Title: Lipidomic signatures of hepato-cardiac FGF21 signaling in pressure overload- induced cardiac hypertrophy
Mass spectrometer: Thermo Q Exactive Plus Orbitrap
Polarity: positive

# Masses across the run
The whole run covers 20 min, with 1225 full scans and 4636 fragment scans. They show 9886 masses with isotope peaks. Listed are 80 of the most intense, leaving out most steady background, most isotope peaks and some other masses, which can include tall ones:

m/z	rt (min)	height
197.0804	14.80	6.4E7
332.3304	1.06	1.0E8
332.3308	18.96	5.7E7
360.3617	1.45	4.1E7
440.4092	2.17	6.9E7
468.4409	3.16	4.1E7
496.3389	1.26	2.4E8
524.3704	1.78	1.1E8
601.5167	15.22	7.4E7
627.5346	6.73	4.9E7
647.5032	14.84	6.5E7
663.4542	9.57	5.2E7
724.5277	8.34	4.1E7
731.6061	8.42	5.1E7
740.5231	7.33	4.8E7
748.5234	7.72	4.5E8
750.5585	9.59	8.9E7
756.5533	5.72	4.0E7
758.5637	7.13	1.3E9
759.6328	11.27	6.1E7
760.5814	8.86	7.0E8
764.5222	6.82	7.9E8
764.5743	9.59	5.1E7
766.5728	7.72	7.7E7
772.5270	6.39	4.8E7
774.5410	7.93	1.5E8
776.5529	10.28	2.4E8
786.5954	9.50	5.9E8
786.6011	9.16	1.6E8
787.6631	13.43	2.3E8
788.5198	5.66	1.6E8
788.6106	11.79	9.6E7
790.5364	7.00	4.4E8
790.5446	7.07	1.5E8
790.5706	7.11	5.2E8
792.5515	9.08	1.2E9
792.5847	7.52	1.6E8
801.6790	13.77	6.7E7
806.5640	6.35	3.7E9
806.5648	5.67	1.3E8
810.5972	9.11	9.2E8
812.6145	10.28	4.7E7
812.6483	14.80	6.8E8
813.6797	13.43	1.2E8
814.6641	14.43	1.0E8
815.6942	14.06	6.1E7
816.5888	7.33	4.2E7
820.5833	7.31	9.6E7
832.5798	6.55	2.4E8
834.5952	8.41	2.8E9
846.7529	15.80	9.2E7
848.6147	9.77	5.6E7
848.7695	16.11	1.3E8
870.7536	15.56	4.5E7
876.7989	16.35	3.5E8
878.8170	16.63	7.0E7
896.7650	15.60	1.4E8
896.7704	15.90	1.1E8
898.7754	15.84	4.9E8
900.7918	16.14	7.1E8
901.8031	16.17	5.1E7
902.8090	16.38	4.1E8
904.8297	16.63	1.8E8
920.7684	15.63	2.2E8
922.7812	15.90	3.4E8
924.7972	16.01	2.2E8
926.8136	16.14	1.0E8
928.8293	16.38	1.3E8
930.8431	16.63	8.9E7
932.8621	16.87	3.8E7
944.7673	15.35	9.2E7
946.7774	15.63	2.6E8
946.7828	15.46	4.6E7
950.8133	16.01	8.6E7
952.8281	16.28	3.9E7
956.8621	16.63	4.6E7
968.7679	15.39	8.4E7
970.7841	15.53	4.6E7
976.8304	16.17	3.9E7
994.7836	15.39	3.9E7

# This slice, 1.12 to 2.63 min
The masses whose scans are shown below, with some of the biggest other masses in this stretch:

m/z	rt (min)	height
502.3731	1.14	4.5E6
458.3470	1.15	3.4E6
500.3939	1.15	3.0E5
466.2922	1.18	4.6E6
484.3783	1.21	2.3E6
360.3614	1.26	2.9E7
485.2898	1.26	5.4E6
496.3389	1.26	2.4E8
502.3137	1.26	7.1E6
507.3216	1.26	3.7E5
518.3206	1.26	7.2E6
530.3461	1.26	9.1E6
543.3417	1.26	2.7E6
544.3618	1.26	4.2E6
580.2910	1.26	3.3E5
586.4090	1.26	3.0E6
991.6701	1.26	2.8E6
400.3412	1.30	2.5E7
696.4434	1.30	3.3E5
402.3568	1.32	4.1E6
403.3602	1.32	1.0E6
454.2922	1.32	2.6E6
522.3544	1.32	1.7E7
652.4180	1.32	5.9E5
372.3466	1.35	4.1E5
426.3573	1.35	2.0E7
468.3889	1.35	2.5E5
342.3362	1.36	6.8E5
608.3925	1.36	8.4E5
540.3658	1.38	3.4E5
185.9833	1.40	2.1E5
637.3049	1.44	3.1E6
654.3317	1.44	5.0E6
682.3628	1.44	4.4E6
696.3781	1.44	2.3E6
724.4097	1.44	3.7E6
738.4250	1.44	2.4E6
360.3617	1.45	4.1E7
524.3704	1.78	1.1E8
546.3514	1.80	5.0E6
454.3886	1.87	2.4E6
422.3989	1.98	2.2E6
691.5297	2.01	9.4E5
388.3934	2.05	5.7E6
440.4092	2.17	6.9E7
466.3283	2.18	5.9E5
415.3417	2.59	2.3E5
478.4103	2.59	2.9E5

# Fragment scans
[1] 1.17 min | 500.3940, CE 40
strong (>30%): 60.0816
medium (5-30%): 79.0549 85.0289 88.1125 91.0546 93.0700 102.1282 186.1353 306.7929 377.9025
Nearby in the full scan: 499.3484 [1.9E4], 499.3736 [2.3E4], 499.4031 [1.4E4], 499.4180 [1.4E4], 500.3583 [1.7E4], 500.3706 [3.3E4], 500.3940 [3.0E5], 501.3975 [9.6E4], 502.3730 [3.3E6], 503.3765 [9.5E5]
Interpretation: Ranked ion formulas (unconfirmed): C28H54NO6+ 0.79. Under C28H54NO6+: assigned ions: 102.1282 C6H16N+, 93.0700 C7H9+, 91.0546 C7H7+, 88.1125 C5H14N+, 85.0289 C4H5O2+, 79.0549 C6H7+, 60.0816 C3H10N+.

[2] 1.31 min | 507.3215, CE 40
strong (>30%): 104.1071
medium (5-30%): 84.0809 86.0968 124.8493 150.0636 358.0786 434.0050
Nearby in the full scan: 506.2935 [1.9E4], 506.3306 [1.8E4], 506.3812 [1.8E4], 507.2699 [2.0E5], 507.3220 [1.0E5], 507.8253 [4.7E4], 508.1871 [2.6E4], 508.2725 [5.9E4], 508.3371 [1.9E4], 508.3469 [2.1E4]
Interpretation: Low-mass fragments fit 104.1071 C5H14NO+, 86.0968 C5H12N+, 84.0809 C5H10N+. Possible markers: 104.1071 (choline), 86.0968 (leucine or isoleucine immonium), 84.0809 (lysine or pipecolate immonium). Ranked ion formulas (unconfirmed): C31H43N2O4+ 0.16. The spectrum may be mixed.

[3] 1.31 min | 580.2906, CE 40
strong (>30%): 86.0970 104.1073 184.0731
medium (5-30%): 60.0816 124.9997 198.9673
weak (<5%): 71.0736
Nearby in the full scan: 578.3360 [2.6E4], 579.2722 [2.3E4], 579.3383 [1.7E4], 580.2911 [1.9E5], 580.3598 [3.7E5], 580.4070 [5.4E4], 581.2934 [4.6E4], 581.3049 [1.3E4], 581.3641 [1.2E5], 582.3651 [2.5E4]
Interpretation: Low-mass fragments fit 104.1073 C5H14NO+, 86.0970 C5H12N+, 60.0816 C3H10N+. Possible markers: 104.1073 (choline). The spectrum may be mixed.

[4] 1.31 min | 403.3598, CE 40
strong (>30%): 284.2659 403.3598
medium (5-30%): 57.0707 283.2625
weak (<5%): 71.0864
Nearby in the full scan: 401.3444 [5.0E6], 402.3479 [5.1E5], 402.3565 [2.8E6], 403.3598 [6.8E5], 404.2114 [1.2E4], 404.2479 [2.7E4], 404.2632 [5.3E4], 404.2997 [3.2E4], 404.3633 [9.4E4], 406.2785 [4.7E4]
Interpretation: Ion formula C23H48NO4+; adduct and structure open. The selected precursor is its M+1 isotope peak.

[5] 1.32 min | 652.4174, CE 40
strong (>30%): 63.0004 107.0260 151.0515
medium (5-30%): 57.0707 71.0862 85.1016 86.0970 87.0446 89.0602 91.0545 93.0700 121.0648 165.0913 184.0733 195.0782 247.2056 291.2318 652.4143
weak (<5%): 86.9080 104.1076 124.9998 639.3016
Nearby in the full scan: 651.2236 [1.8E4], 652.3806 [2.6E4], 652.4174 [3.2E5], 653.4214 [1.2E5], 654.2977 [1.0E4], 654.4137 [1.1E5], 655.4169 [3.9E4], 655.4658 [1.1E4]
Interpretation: Tentatively CCCCCCCCCc1ccc(OCCOCCOCCOCCOCCOCCOCCOCCOCCCl)cc1 (C33H59ClO9, [M+NH4]+).
Possible structures for C33H59ClO9 [M+NH4]+ (probability):
CCCCCCCCCc1ccc(OCCOCCOCCOCCOCCOCCOCCOCCOCCCl)cc1 (64%)
other (36%)
Fragment ions:
57.0707: C4H9+
63.0004: C2H4Cl+
71.0862: C5H11+
85.1016: C6H13+
87.0446: C4H7O2+
91.0545: C7H7+
93.0700: C7H9+
107.0260: C4H8ClO+
121.0648: C8H9O+
124.9998: C3H6ClO3+
151.0515: C6H12ClO2+
165.0913: C10H13O2+
195.0782: C8H16ClO3+
247.2056: C17H27O+
291.2318: C19H31O2+
652.4143: C33H63ClNO9+ (precursor)

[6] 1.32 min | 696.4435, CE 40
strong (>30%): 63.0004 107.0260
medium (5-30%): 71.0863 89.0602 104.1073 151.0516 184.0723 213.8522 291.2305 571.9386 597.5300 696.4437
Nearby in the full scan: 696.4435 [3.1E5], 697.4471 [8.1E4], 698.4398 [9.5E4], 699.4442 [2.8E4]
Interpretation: Tentatively CCCCCCCCCc1ccc(OCCOCCOCCOCCOCCOCCOCCOCCOCCOCCCl)cc1 (C35H63ClO10, [M+NH4]+).
Possible structures for C35H63ClO10 [M+NH4]+ (probability):
CCCCCCCCCc1ccc(OCCOCCOCCOCCOCCOCCOCCOCCOCCOCCCl)cc1 (61%)
other (39%)
Fragment ions:
63.0004: C2H4Cl+
71.0863: C5H11+
107.0260: C4H8ClO+
151.0516: C6H12ClO2+
696.4437: C35H67ClNO10+ (precursor)

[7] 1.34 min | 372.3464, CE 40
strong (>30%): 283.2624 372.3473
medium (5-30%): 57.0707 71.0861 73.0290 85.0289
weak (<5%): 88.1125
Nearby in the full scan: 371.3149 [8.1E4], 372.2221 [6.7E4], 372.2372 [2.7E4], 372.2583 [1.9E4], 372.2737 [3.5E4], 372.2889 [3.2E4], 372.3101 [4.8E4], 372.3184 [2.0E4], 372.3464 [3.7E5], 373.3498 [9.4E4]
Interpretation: [M]+ of C22H46NO3; a weak lead is 2-hexadecanoyloxyethyl-(2-hydroxyethyl)-dimethylazanium, CCCCCCCCCCCCCCCC(=O)OCC[N+](C)(C)CCO or something close to it.
Fragment ions:
57.0707: C4H9+
71.0861: C5H11+
73.0290: C3H5O2+
85.0289: C4H5O2+
88.1125: C5H14N+
283.2624: C18H35O2+ loss of C4H11NO
372.3473: C22H46NO3+ (precursor)

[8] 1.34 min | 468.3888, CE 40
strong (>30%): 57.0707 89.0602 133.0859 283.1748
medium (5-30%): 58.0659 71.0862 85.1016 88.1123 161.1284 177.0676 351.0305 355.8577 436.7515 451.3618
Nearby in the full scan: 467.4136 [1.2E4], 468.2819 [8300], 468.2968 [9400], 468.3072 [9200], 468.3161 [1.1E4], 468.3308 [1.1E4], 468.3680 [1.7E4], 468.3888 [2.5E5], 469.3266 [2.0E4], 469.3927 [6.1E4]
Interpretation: [M+NH4]+ of C24H50O7; a weak lead is Hexaethylene glycol monododecyl ether, CCCCCCCCCCCCOCCOCCOCCOCCOCCOCCO or something close to it. Class: Organooxygen compounds.
Fragment ions:
57.0707: C4H9+
71.0862: C5H11+
85.1016: C6H13+
283.1748: C12H27O7+
451.3618: C24H51O7+ loss of NH3

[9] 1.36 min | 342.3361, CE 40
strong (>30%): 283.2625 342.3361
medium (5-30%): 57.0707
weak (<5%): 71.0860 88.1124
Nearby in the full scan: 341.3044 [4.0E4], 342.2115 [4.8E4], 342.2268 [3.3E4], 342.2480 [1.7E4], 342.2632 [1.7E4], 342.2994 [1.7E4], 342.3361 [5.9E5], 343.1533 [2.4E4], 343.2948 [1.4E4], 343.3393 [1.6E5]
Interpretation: [M]+ of C21H44NO2; probably hexadecanoylcholine, CCCCCCCCCCCCCCCC(=O)OCC[N+](C)(C)C or a near isomer. Class: Organonitrogen compounds.
Fragment ions:
57.0707: C4H9+
71.0860: C5H11+
88.1124: C5H14N+
283.2625: C18H35O2+ loss of C3H9N
342.3361: C21H44NO2+ (precursor)

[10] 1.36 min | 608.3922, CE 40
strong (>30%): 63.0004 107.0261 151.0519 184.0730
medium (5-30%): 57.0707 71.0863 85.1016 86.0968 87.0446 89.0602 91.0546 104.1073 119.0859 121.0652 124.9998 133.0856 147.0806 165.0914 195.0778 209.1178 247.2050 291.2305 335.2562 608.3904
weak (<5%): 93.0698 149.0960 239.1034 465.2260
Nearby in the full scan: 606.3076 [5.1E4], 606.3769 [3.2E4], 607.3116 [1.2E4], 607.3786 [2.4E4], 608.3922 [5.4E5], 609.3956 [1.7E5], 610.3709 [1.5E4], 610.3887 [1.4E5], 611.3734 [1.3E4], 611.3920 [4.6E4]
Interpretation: Ranked ion formulas (unconfirmed): C30H59NO9P+ 0.66. Top candidate: [M+H]+ of C30H58NO9P. Under C30H59NO9P+: assigned product ions: 465.2260 C21H38O9P+, 247.2050 C17H27O+, 239.1034 C9H20O5P+, 209.1178 C12H17O3+, 195.0778 C7H16O4P+, 184.0730 C5H15NO4P+, 165.0914 C10H13O2+, 151.0519 C5H12O3P+, 149.0960 C10H13O+, 147.0806 C10H11O+, 133.0856 C6H13O3+, 124.9998 C2H6O4P+, 121.0652 C8H9O+, 119.0859 C9H11+, 104.1073 C5H14NO+, 93.0698 C7H9+, 91.0546 C7H7+, 89.0602 C4H9O2+, 87.0446 C4H7O2+, 86.0968 C5H12N+, 85.1016 C6H13+, 71.0863 C5H11+, 57.0707 C4H9+.

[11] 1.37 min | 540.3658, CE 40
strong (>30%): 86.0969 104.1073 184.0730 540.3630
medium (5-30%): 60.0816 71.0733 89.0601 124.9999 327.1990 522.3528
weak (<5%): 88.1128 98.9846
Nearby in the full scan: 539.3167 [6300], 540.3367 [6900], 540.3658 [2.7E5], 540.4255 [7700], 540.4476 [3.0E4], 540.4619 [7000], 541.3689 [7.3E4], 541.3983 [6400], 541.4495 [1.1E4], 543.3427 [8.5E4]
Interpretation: C26H55NO8P+; most likely C26H54NO8P as [M+H]+. No structure assigned. Class: Glycerophospholipids.
Fragment ions:
60.0816: C3H10N+
86.0969: C5H12N+
88.1128: C5H14N+
89.0601: C4H9O2+
98.9846: H4O4P+
104.1073: C5H14NO+
124.9999: C2H6O4P+
184.0730: C5H15NO4P+
540.3630: C26H55NO8P+ (precursor)

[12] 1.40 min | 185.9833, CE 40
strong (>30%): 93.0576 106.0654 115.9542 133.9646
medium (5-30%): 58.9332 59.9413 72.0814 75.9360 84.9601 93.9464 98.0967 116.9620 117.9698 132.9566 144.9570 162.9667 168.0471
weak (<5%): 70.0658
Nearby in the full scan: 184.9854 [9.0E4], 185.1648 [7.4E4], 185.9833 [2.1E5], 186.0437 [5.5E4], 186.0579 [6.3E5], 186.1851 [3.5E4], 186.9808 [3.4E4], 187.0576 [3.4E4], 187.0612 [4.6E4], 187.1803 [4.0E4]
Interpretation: Likely inorganic or metal-containing ion. The spectrum may be mixed.

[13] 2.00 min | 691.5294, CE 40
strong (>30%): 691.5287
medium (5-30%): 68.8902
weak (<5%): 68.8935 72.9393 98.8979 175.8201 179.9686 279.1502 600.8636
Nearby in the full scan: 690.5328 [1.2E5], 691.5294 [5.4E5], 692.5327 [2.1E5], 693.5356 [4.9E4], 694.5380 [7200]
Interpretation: Likely inorganic or metal-containing ion.

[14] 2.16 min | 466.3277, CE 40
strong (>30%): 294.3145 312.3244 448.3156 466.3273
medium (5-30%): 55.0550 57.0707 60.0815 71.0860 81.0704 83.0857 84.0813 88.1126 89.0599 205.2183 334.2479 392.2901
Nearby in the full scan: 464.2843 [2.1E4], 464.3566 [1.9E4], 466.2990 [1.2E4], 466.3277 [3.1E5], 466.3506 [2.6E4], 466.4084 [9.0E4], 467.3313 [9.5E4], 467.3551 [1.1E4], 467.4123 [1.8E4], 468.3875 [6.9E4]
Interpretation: Ion formula C23H49NO6P+; adduct and structure open. A better scan would help confirm this.

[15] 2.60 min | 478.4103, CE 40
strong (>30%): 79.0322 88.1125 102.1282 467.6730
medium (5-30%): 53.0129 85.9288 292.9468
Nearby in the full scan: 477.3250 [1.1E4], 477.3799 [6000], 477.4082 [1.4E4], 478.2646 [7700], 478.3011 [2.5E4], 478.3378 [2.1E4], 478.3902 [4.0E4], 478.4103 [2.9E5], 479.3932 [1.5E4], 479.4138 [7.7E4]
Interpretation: Low-mass fragments fit 102.1282 C6H16N+, 88.1125 C5H14N+, 53.0129 C2HN2+.

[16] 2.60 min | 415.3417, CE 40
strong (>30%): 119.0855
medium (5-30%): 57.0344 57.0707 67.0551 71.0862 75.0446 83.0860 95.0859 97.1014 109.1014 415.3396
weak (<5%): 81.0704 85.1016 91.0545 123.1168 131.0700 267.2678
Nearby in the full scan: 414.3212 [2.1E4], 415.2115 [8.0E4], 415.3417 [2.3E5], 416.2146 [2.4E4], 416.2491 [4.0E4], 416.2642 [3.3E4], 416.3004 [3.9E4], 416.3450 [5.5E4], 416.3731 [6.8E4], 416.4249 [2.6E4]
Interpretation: C24H47O5+; most likely C24H46O5 as [M+H]+. No structure assigned. Class: Glycerolipids.
Possible structures for C24H48O6 [M+H-H2O]+ (probability):
3-(2,3-Dihydroxypropoxy)-2-hydroxypropyl stearate, CCCCCCCCCCCCCCCCCC(=O)OCC(O)COCC(O)CO (11%)
[2-(2,3-dihydroxypropoxy)-3-hydroxypropyl] octadecanoate, CCCCCCCCCCCCCCCCCC(=O)OCC(CO)OCC(O)CO (3%)
other (86%)
Fragment ions:
57.0344: C3H5O+
57.0707: C4H9+
67.0551: C5H7+
71.0862: C5H11+
75.0446: C3H7O2+
81.0704: C6H9+
83.0860: C6H11+
85.1016: C6H13+
91.0545: C7H7+
95.0859: C7H11+
97.1014: C7H13+
109.1014: C8H13+
119.0855: C9H11+
123.1168: C9H15+
131.0700: C6H11O3+
267.2678: C18H35O+
415.3396: C24H47O5+ (precursor)

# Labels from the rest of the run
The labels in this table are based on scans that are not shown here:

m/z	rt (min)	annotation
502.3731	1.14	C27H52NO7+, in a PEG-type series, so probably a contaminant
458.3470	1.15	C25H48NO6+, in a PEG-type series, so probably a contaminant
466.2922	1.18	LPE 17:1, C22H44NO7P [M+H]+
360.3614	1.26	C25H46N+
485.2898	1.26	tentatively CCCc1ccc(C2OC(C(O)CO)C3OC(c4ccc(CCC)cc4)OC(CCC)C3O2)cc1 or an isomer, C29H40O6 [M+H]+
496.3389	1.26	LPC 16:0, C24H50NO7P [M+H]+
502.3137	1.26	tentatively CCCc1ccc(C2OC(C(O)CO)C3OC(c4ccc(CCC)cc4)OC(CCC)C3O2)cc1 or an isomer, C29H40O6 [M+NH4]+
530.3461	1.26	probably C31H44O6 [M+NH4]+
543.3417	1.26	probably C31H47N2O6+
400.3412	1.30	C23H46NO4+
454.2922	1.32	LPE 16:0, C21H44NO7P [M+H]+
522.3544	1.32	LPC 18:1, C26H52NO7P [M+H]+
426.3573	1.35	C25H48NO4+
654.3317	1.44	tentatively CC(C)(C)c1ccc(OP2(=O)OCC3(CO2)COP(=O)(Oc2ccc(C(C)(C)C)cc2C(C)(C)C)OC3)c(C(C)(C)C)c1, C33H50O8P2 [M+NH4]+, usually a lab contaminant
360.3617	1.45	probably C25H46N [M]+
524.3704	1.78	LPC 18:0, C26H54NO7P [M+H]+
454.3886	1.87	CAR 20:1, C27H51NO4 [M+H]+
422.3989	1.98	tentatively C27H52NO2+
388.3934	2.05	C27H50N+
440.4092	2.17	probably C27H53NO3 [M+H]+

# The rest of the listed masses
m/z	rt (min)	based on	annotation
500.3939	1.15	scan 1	unassigned
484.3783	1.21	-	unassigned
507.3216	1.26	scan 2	unassigned
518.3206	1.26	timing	probably [M+Na]+ of the molecule that gives 496.3389 (LPC 16:0)
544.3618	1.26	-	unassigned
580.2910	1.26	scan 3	unassigned
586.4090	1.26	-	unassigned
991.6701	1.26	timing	probably [2M+H]+ of the molecule that gives 496.3389 (LPC 16:0)
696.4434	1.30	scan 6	tentatively CCCCCCCCCc1ccc(OCCOCCOCCOCCOCCOCCOCCOCCOCCOCCCl)cc1, C35H63ClO10 [M+NH4]+, usually a lab contaminant
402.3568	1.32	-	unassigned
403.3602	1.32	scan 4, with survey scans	probably an isotope peak of 402.3568
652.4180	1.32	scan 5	tentatively CCCCCCCCCc1ccc(OCCOCCOCCOCCOCCOCCOCCOCCOCCCl)cc1, C33H59ClO9 [M+NH4]+, usually a lab contaminant
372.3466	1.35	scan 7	tentatively 2-hexadecanoyloxyethyl-(2-hydroxyethyl)-dimethylazanium or an isomer, C22H46NO3 [M]+
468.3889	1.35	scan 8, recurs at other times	tentatively Hexaethylene glycol monododecyl ether or an isomer, C24H50O7 [M+NH4]+, usually a lab contaminant (perhaps background, or a peak's tail)
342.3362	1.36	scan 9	likely hexadecanoylcholine or an isomer, C21H44NO2 [M]+
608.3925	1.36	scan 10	unassigned
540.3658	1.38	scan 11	probably C26H54NO8P [M+H]+
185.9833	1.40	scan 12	probably an inorganic or metal-containing ion
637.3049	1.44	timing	probably [M+H]+ of the molecule that gives 654.3317 (C33H50O8P2), usually a lab contaminant
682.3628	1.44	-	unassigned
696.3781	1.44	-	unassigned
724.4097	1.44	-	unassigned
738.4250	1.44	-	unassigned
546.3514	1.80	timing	probably [M+Na]+ of the molecule that gives 524.3704 (LPC 18:0)
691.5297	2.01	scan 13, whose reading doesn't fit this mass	unassigned
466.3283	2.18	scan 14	probably C23H49NO6P+
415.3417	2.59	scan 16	probably C24H46O5 [M+H]+
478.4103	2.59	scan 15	unassigned

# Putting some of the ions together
- At 1.26 min, 3 masses probably come from one molecule, LPC 16:0 (C24H50NO7P): 496.3389 [M+H]+, 518.3206 [M+Na]+ and 991.6701 [2M+H]+.
- At 1.44 min, 2 masses probably come from one molecule, tentatively CC(C)(C)c1ccc(OP2(=O)OCC3(CO2)COP(=O)(Oc2ccc(C(C)(C)C)cc2C(C)(C)C)OC3)c(C(C)(C)C)c1 (C33H50O8P2), usually a lab contaminant: 654.3317 [M+NH4]+ and 637.3049 [M+H]+.
- At 1.78 min, 2 masses probably come from one molecule, LPC 18:0 (C26H54NO7P): 524.3704 [M+H]+ and 546.3514 [M+Na]+.